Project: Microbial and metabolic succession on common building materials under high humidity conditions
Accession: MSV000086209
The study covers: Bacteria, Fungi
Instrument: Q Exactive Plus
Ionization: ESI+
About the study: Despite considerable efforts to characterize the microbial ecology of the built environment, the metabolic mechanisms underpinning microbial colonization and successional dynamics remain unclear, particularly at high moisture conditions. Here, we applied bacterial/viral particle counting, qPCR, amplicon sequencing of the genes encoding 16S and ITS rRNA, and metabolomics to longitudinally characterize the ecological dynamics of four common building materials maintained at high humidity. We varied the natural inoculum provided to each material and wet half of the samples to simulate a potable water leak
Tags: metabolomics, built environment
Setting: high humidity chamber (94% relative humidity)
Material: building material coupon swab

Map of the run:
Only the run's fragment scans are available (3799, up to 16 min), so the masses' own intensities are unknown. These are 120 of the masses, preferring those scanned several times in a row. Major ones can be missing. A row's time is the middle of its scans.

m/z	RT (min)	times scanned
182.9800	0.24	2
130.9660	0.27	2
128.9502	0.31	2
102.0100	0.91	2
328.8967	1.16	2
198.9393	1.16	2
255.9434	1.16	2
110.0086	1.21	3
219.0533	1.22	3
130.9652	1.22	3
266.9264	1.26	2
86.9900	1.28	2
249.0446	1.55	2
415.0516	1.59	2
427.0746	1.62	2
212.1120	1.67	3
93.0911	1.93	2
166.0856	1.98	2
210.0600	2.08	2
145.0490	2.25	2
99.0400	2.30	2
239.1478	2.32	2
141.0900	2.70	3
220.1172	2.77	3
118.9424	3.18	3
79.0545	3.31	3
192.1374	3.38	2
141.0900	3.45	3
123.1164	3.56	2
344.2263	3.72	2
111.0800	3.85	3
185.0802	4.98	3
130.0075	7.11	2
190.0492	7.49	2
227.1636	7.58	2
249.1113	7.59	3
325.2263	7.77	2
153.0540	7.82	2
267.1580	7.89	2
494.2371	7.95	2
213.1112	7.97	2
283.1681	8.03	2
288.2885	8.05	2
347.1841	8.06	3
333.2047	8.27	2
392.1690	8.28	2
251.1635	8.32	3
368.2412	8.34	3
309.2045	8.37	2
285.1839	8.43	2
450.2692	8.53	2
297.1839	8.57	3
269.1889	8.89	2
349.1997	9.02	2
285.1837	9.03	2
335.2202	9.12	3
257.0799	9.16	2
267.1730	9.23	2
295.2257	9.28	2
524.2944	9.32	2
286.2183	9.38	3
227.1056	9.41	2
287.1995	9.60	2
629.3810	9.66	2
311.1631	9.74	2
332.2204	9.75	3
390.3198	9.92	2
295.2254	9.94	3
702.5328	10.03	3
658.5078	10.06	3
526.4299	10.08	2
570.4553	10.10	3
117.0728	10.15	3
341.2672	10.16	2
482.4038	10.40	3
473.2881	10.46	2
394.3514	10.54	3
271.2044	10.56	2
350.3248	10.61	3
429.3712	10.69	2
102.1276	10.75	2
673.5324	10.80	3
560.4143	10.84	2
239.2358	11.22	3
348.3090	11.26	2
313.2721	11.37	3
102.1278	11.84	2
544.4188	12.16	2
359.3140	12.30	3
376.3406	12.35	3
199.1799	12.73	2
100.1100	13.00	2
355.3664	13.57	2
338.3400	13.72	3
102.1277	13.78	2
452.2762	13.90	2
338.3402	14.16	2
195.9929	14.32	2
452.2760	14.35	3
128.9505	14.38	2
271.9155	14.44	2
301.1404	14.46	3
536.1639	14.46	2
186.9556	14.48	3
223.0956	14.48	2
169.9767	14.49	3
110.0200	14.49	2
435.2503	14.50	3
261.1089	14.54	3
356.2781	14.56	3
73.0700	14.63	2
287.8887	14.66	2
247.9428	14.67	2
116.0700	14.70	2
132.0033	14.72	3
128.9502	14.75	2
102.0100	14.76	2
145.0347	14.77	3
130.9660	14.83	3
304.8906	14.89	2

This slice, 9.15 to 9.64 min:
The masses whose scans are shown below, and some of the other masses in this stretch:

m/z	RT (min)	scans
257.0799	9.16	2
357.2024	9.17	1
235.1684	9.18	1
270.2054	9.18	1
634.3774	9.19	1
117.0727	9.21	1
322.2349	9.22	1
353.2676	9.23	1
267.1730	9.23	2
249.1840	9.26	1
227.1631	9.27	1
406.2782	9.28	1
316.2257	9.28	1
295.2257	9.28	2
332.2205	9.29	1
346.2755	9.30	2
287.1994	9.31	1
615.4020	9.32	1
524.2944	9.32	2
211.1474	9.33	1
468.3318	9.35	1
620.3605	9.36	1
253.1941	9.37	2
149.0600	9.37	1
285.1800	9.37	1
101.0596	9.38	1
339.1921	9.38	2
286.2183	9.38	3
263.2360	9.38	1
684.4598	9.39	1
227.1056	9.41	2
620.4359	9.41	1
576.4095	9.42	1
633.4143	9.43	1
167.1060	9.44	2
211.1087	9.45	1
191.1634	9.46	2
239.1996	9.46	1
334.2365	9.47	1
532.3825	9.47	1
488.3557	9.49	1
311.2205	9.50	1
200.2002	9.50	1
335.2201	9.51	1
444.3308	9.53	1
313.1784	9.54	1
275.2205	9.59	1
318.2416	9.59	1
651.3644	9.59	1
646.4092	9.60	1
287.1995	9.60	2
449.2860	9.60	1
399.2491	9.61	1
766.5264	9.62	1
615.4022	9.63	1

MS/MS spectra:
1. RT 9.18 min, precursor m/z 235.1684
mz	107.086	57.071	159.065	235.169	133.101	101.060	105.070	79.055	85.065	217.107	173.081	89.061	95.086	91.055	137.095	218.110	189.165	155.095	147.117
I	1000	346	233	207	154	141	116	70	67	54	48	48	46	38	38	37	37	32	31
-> Composition C15H23O2+; not identified further.
Candidates for C15H22O2 [M+H]+, with the chance of each:
Deca-4,6-diyn-1-yl 3-methylbutanoate, CCCC#CC#CCCCOC(=O)CC(C)C, p=0.08
8-tricyclo[5.2.1.02,6]dec-2(6)-enyl 2-methylbutanoate, CCC(C)C(=O)OC1CC2CC1C1=C2CCC1, p=0.07
something else, p=0.85
Peak assignments:
m/z 57.071 C4H9+
m/z 79.055 C6H7+
m/z 85.065 C5H9O+
m/z 95.086 C7H11+
m/z 101.060 C5H9O2+
m/z 105.070 C8H9+
m/z 107.086 C8H11+
m/z 133.101 C10H13+
m/z 235.169 precursor

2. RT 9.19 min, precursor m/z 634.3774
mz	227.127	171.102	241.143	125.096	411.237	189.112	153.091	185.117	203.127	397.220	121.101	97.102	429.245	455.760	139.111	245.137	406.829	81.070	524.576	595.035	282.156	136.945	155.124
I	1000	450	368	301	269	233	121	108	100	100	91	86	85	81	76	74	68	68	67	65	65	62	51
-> C31H56NO12+; most likely C31H52O12 as [M+NH4]+. No structure assigned.
Peak assignments:
m/z 81.070 C6H9+
m/z 97.102 C7H13+
m/z 121.101 C9H13+
m/z 125.096 C8H13O+
m/z 139.111 C9H15O+
m/z 153.091 C9H13O2+
m/z 171.102 C9H15O3+
m/z 185.117 C10H17O3+
m/z 189.112 C9H17O4+
m/z 203.127 C10H19O4+
m/z 227.127 C12H19O4+
m/z 241.143 C13H21O4+
m/z 245.137 C12H21O5+
m/z 282.156 C11H24NO7+
m/z 397.220 C21H33O7+
m/z 411.237 C22H35O7+
m/z 429.245 C22H37O8+

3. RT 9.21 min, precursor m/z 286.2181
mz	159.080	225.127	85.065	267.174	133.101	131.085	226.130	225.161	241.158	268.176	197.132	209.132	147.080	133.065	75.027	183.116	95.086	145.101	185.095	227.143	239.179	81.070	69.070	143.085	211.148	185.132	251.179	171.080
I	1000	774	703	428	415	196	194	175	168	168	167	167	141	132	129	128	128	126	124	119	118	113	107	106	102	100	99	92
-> Fragments with one fitting formula: 145.101 C11H13+, 133.101 C10H13+, 131.085 C10H11+, 95.086 C7H11+, 85.065 C5H9O+, 81.070 C6H9+, 69.070 C5H9+.

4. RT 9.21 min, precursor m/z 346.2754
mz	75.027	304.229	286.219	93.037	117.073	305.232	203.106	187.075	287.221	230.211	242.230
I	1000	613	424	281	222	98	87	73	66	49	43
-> Formula candidates: C19H40NO2S+ 0.14. Losses from the precursor: C3H6 to 304.229.

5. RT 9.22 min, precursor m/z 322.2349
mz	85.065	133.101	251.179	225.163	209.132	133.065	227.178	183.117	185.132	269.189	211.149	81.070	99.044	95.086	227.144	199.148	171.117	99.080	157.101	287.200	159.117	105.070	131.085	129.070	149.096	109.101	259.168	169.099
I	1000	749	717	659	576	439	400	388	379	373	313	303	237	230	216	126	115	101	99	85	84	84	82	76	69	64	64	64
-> Tentative composition C19H32NO3+.
Peak assignments:
m/z 81.070 C6H9+
m/z 85.065 C5H9O+
m/z 95.086 C7H11+
m/z 99.044 C5H7O2+
m/z 99.080 C6H11O+
m/z 105.070 C8H9+
m/z 109.101 C8H13+
m/z 129.070 C10H9+
m/z 131.085 C10H11+
m/z 133.065 C9H9O+
m/z 133.101 C10H13+
m/z 149.096 C10H13O+
m/z 157.101 C12H13+
m/z 159.117 C12H15+
m/z 171.117 C13H15+
m/z 209.132 C16H17+
m/z 211.149 C16H19+
m/z 225.163 C17H21+
m/z 227.144 C16H19O+
m/z 227.178 C17H23+
m/z 251.179 C19H23+
m/z 259.168 C17H23O2+
m/z 269.189 C19H25O+ (2 H2O + NH3 lost)
m/z 287.200 C19H27O2+ (H2O + NH3 lost)

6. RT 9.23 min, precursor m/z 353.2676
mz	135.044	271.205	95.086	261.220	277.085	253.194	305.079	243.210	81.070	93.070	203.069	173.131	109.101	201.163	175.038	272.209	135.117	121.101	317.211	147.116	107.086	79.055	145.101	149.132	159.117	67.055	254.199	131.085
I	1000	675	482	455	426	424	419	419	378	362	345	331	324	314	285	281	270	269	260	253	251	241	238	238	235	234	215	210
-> Likely the lipid MG 18:3 (C21H36O4, [M+H]+).
Peak assignments:
m/z 67.055 C5H7+
m/z 79.055 C6H7+
m/z 81.070 C6H9+
m/z 93.070 C7H9+
m/z 95.086 C7H11+
m/z 107.086 C8H11+
m/z 109.101 C8H13+
m/z 121.101 C9H13+
m/z 131.085 C10H11+
m/z 135.044 C8H7O2+
m/z 135.117 C10H15+
m/z 145.101 C11H13+
m/z 147.116 C11H15+
m/z 149.132 C11H17+
m/z 159.117 C12H15+
m/z 173.131 C13H17+
m/z 243.210 C18H27+
m/z 253.194 C19H25+
m/z 261.220 C18H29O+ (C3H8O3 lost)
m/z 271.205 C19H27O+

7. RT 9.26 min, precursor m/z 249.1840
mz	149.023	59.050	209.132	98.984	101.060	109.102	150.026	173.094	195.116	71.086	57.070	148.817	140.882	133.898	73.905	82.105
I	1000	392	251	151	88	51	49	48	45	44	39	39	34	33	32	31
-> Tentative composition C16H25O2+. May be an in-source fragment. Much of the strong signal is not assigned to this ion.

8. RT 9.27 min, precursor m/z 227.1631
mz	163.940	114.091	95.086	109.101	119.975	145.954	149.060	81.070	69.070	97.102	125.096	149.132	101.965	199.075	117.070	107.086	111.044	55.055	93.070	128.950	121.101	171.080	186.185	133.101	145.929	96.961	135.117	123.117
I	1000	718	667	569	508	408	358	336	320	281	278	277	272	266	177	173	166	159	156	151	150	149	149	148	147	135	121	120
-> Tentative composition C13H23O3+.
Peak assignments:
m/z 55.055 C4H7+
m/z 69.070 C5H9+
m/z 81.070 C6H9+
m/z 93.070 C7H9+
m/z 95.086 C7H11+
m/z 97.102 C7H13+
m/z 107.086 C8H11+
m/z 109.101 C8H13+
m/z 111.044 C6H7O2+
m/z 117.070 C9H9+
m/z 121.101 C9H13+
m/z 123.117 C9H15+
m/z 125.096 C8H13O+
m/z 133.101 C10H13+
m/z 135.117 C10H15+ (C3H8O3 lost)
m/z 149.132 C11H17+ (C2H6O3 lost)

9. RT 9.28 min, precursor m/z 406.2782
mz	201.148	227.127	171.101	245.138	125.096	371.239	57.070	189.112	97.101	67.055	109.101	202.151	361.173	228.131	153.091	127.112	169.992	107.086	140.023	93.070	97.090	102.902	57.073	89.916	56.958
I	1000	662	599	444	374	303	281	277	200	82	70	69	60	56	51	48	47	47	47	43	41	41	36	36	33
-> Tentative composition C20H40NO7+.
Peak assignments:
m/z 57.070 C4H9+
m/z 67.055 C5H7+
m/z 93.070 C7H9+
m/z 97.101 C7H13+
m/z 107.086 C8H11+
m/z 109.101 C8H13+
m/z 125.096 C8H13O+
m/z 127.112 C8H15O+
m/z 153.091 C9H13O2+
m/z 171.101 C9H15O3+
m/z 189.112 C9H17O4+
m/z 201.148 C11H21O3+
m/z 245.138 C12H21O5+

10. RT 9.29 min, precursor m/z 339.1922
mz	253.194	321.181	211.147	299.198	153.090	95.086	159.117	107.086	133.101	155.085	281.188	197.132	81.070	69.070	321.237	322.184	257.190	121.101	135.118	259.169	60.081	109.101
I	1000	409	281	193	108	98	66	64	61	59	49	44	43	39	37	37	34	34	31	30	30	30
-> Tentative composition C20H28NaO3+.
Candidates for C20H28O3 [M+Na]+, with the chance of each:
CC(C)c1ccc2c(c1)C(O)CC1C(C)(C(=O)O)CCCC21C, p=0.11
something else, p=0.89
Peak assignments:
m/z 81.070 C6H9+
m/z 95.086 C7H11+
m/z 107.086 C8H11+
m/z 133.101 C10H13+
m/z 153.090 C9H13O2+
m/z 155.085 C12H11+
m/z 159.117 C12H15+
m/z 197.132 C15H17+
m/z 211.147 C16H19+
m/z 253.194 C19H25+ (CH3NaO3 lost)
m/z 321.181 C20H26NaO2+ (H2O lost)

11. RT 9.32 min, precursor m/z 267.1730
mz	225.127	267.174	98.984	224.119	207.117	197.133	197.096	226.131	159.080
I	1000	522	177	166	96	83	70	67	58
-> C19H23O+; most likely C19H22O as [M+H]+. No structure assigned.
Peak assignments:
m/z 159.080 C11H11O+
m/z 197.096 C14H13O+ (C5H10 lost)
m/z 197.133 C15H17+ (C4H6O lost)
m/z 207.117 C16H15+ (C3H8O lost)
m/z 224.119 C16H16O+•
m/z 225.127 C16H17O+ (C3H6 lost)
m/z 267.174 precursor

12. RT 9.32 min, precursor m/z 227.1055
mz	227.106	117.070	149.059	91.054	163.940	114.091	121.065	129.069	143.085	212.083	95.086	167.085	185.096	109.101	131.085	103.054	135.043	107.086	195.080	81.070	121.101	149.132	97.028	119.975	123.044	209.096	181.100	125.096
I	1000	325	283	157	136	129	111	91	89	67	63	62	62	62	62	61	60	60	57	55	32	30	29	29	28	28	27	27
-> Tentatively Pinosylvin methyl ether, COc1cc(O)cc(C=Cc2ccccc2)c1 (C15H14O2, [M+H]+).
Candidates for C15H14O2 [M+H]+, with the chance of each:
Pinosylvin methyl ether, COc1cc(O)cc(C=Cc2ccccc2)c1, p=0.51
something else, p=0.49
Peak assignments:
m/z 81.070 C6H9+
m/z 91.054 C7H7+
m/z 95.086 C7H11+
m/z 97.028 C5H5O2+
m/z 103.054 C8H7+
m/z 107.086 C8H11+
m/z 117.070 C9H9+
m/z 121.065 C8H9O+
m/z 123.044 C7H7O2+
m/z 129.069 C10H9+ (C5H6O2 lost)
m/z 131.085 C10H11+ (C5H4O2 lost)
m/z 135.043 C8H7O2+ (C7H8 lost)
m/z 143.085 C11H11+ (C4H4O2 lost)
m/z 149.059 C9H9O2+ (C6H6 lost)
m/z 167.085 C13H11+ (C2H4O2 lost)
m/z 181.100 C14H13+ (CH2O2 lost)
m/z 185.096 C13H13O+ (C2H2O lost)
m/z 195.080 C14H11O+ (CH4O lost)
m/z 209.096 C15H13O+ (H2O lost)
m/z 212.083 C14H12O2+•
m/z 227.106 precursor

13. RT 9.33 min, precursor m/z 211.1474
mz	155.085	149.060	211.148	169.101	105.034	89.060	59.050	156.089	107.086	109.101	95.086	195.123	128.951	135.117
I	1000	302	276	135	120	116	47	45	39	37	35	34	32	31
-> Tentative composition C16H19+.
Peak assignments:
m/z 155.085 C12H11+ (C4H8 lost)
m/z 169.101 C13H13+ (C3H6 lost)
m/z 211.148 precursor

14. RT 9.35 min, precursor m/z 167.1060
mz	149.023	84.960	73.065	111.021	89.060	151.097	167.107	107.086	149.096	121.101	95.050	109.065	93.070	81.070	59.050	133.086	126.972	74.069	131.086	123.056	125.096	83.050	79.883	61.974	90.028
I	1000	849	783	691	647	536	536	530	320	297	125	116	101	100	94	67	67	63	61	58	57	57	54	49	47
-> Tentative composition C10H15O2+.

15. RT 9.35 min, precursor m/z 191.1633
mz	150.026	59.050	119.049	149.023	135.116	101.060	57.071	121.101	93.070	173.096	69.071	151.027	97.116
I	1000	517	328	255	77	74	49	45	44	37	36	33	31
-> Tentative composition C10H23O3+. Much of the strong signal is not assigned to this ion.

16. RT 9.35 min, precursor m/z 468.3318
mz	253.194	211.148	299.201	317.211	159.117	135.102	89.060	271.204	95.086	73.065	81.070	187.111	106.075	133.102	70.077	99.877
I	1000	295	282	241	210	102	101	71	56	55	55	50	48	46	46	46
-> Tentative composition C26H46NO6+.
Peak assignments:
m/z 73.065 C4H9O+
m/z 81.070 C6H9+
m/z 95.086 C7H11+
m/z 133.102 C10H13+
m/z 135.102 C6H15O3+
m/z 159.117 C12H15+
m/z 187.111 C13H15O+
m/z 211.148 C16H19+
m/z 253.194 C19H25+

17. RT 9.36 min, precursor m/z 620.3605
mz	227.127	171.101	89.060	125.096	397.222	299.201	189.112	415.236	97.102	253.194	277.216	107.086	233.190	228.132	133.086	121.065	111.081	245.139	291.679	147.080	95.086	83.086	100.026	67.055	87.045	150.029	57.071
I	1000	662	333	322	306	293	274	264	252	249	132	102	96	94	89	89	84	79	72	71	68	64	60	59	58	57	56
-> Tentative composition C30H54NO12+.
Peak assignments:
m/z 57.071 C4H9+
m/z 67.055 C5H7+
m/z 83.086 C6H11+
m/z 87.045 C4H7O2+
m/z 89.060 C4H9O2+
m/z 95.086 C7H11+
m/z 97.102 C7H13+
m/z 107.086 C8H11+
m/z 111.081 C7H11O+
m/z 121.065 C8H9O+
m/z 125.096 C8H13O+
m/z 133.086 C6H13O3+
m/z 147.080 C10H11O+
m/z 171.101 C9H15O3+
m/z 189.112 C9H17O4+
m/z 227.127 C12H19O4+
m/z 233.190 C16H25O+
m/z 245.139 C12H21O5+
m/z 253.194 C19H25+
m/z 277.216 C18H29O2+
m/z 299.201 C20H27O2+
m/z 397.222 C21H33O7+

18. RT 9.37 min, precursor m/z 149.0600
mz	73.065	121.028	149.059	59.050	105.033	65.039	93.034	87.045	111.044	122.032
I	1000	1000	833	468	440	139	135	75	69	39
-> Composition C9H9O2+; not identified further. May be an in-source fragment.
Peak assignments:
m/z 65.039 C5H5+ (C4H4O2 lost)
m/z 93.034 C6H5O+ (C3H4O lost)
m/z 105.033 C7H5O+ (C2H4O lost)
m/z 111.044 C6H7O2+ (C3H2 lost)
m/z 121.028 C7H5O2+ (C2H4 lost)
m/z 149.059 precursor

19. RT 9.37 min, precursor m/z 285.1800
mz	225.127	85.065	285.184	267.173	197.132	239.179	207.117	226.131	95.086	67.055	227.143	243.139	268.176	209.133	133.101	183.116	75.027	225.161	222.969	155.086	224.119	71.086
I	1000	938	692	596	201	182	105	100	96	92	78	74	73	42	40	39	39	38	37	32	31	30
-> Fragments with one fitting formula: 95.086 C7H11+, 85.065 C5H9O+, 67.055 C5H7+.

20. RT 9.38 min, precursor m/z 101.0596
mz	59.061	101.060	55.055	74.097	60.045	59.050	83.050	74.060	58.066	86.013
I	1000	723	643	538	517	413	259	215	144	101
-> Composition C5H9O2+; not identified further.

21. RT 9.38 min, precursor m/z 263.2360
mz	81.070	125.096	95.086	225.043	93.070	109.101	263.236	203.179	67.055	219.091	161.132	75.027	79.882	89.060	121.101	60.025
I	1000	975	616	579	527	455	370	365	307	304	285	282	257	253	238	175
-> C18H31O+; most likely C18H30O as [M+H]+. No structure assigned.
Candidates for C18H30O [M+H]+, with the chance of each:
CC1=CCC2C(C)(CCC3C(C)(C)CCCC32C)O1, p=0.06
CCCCC1=CCCC2(C)CCC3CC12OC3(C)C, p=0.04
something else, p=0.90
Peak assignments:
m/z 67.055 C5H7+
m/z 81.070 C6H9+
m/z 93.070 C7H9+
m/z 95.086 C7H11+
m/z 109.101 C8H13+
m/z 121.101 C9H13+
m/z 125.096 C8H13O+
m/z 161.132 C12H17+
m/z 203.179 C15H23+ (C3H8O lost)
m/z 263.236 precursor

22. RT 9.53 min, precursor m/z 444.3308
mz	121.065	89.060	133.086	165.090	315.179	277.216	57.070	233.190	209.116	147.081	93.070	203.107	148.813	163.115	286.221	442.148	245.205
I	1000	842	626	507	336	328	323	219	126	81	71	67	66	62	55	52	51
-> [M+NH4]+ of C24H42O6, probably CC(C)(C)CC(C)(C)c1ccc(OCCOCCOCCOCCOCCO)cc1.
Candidates for C24H42O6 [M+NH4]+, with the chance of each:
CC(C)(C)CC(C)(C)c1ccc(OCCOCCOCCOCCOCCO)cc1, p=0.75
something else, p=0.25
Peak assignments:
m/z 57.070 C4H9+ from *C(C)(C)C
m/z 93.070 C7H9+
m/z 121.065 C8H9O+
m/z 147.081 C10H11O+
m/z 165.090 C10H13O2+
m/z 203.107 C13H15O2+
m/z 209.116 C12H17O3+
m/z 233.190 C16H25O+ from *CCOc1ccc(C(C)(C)CC(C)(C)C)cc1
m/z 315.179 C16H27O6+ from *c1ccc(OCCOCCOCCOCCOCCO)cc1

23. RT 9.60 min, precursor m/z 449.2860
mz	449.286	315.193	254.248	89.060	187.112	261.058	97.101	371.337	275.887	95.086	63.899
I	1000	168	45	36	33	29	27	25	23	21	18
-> Appears at about the same time as scan 22, and together they fit one molecule, C24H42O6, as [M+NH4]+ there and [M+Na]+ here. Without that clue: Fragments with one fitting formula: 97.101 C7H13+, 95.086 C7H11+, 89.060 C4H9O2+.

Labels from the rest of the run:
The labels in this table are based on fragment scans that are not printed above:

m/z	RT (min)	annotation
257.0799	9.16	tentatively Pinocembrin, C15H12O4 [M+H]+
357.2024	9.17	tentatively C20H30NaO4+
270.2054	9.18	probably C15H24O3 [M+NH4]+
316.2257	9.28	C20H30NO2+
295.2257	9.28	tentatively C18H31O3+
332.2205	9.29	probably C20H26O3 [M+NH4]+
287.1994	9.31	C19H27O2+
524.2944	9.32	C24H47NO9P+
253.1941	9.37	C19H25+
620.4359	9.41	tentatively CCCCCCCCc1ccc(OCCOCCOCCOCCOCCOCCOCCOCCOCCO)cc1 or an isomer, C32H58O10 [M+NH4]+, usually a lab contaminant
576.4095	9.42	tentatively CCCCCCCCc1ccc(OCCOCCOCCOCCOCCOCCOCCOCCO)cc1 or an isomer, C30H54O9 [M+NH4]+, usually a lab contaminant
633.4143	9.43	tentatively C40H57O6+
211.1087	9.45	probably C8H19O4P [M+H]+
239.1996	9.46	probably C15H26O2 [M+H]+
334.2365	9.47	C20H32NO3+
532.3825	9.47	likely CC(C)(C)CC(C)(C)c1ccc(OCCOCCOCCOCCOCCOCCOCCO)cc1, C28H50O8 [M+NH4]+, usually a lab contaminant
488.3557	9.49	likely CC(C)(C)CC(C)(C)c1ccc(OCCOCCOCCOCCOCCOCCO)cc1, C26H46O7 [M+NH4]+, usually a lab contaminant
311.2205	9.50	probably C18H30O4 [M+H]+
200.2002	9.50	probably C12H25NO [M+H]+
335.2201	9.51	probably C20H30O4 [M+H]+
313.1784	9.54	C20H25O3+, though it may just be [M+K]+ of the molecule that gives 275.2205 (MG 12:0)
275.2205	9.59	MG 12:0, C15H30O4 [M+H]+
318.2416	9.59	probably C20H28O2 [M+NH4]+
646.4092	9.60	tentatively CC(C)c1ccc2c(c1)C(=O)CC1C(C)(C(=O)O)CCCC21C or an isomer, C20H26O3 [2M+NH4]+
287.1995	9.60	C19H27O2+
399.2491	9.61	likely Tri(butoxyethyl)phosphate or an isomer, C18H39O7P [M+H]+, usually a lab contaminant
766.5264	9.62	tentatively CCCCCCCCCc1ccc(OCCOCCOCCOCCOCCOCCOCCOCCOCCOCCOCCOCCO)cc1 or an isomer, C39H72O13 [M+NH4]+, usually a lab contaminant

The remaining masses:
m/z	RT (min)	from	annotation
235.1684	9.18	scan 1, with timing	probably [M+H-H2O]+ of the molecule that gives 270.2054 (C15H24O3)
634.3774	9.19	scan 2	probably C31H52O12 [M+NH4]+
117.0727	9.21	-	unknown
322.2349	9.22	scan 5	tentatively C19H32NO3+
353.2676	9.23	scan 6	likely MG 18:3, C21H36O4 [M+H]+
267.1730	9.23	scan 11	probably C19H22O [M+H]+
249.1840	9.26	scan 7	tentatively C16H25O2+ (the spectrum may be mixed)
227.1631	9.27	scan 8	tentatively C13H23O3+
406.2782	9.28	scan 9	tentatively C20H40NO7+
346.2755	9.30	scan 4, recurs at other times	unknown (perhaps background, or a peak's tail)
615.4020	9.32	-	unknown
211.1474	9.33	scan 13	tentatively C16H19+
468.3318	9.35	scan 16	tentatively C26H46NO6+
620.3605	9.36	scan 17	tentatively C30H54NO12+
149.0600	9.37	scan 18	C9H9O2+
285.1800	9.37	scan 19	unknown
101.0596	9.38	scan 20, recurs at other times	probably C5H9O2+ (perhaps background, or a peak's tail)
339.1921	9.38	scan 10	tentatively C20H28NaO3+
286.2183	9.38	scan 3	unknown
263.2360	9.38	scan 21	probably C18H30O [M+H]+
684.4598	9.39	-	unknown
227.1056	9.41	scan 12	tentatively Pinosylvin methyl ether, C15H14O2 [M+H]+
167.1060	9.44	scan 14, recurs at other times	tentatively C10H15O2+ (perhaps background, or a peak's tail)
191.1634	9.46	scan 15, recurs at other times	tentatively C10H23O3+ (the spectrum may be mixed) (perhaps background, or a peak's tail)
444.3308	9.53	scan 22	likely CC(C)(C)CC(C)(C)c1ccc(OCCOCCOCCOCCOCCO)cc1, C24H42O6 [M+NH4]+, usually a lab contaminant
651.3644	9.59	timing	probably [2M+Na]+ of the molecule that gives 646.4092 (tentatively CC(C)c1ccc2c(c1)C(=O)CC1C(C)(C(=O)O)CCCC21C or an isomer)
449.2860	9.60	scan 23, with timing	probably [M+Na]+ of the molecule that gives 444.3308 (likely CC(C)(C)CC(C)(C)c1ccc(OCCOCCOCCOCCOCCO)cc1), usually a lab contaminant
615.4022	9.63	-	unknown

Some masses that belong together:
- At 9.18 min, 2 masses probably come from one molecule, C15H24O3: 270.2054 [M+NH4]+ and 235.1684 [M+H-H2O]+.
- At 9.53 min, 2 masses probably come from one molecule, likely CC(C)(C)CC(C)(C)c1ccc(OCCOCCOCCOCCOCCO)cc1 (C24H42O6), usually a lab contaminant: 444.3308 [M+NH4]+ and 449.2860 [M+Na]+.
- At 9.60 min, 2 masses probably come from one molecule, tentatively CC(C)c1ccc2c(c1)C(=O)CC1C(C)(C(=O)O)CCCC21C or an isomer (C20H26O3): 646.4092 [2M+NH4]+ and 651.3644 [2M+Na]+.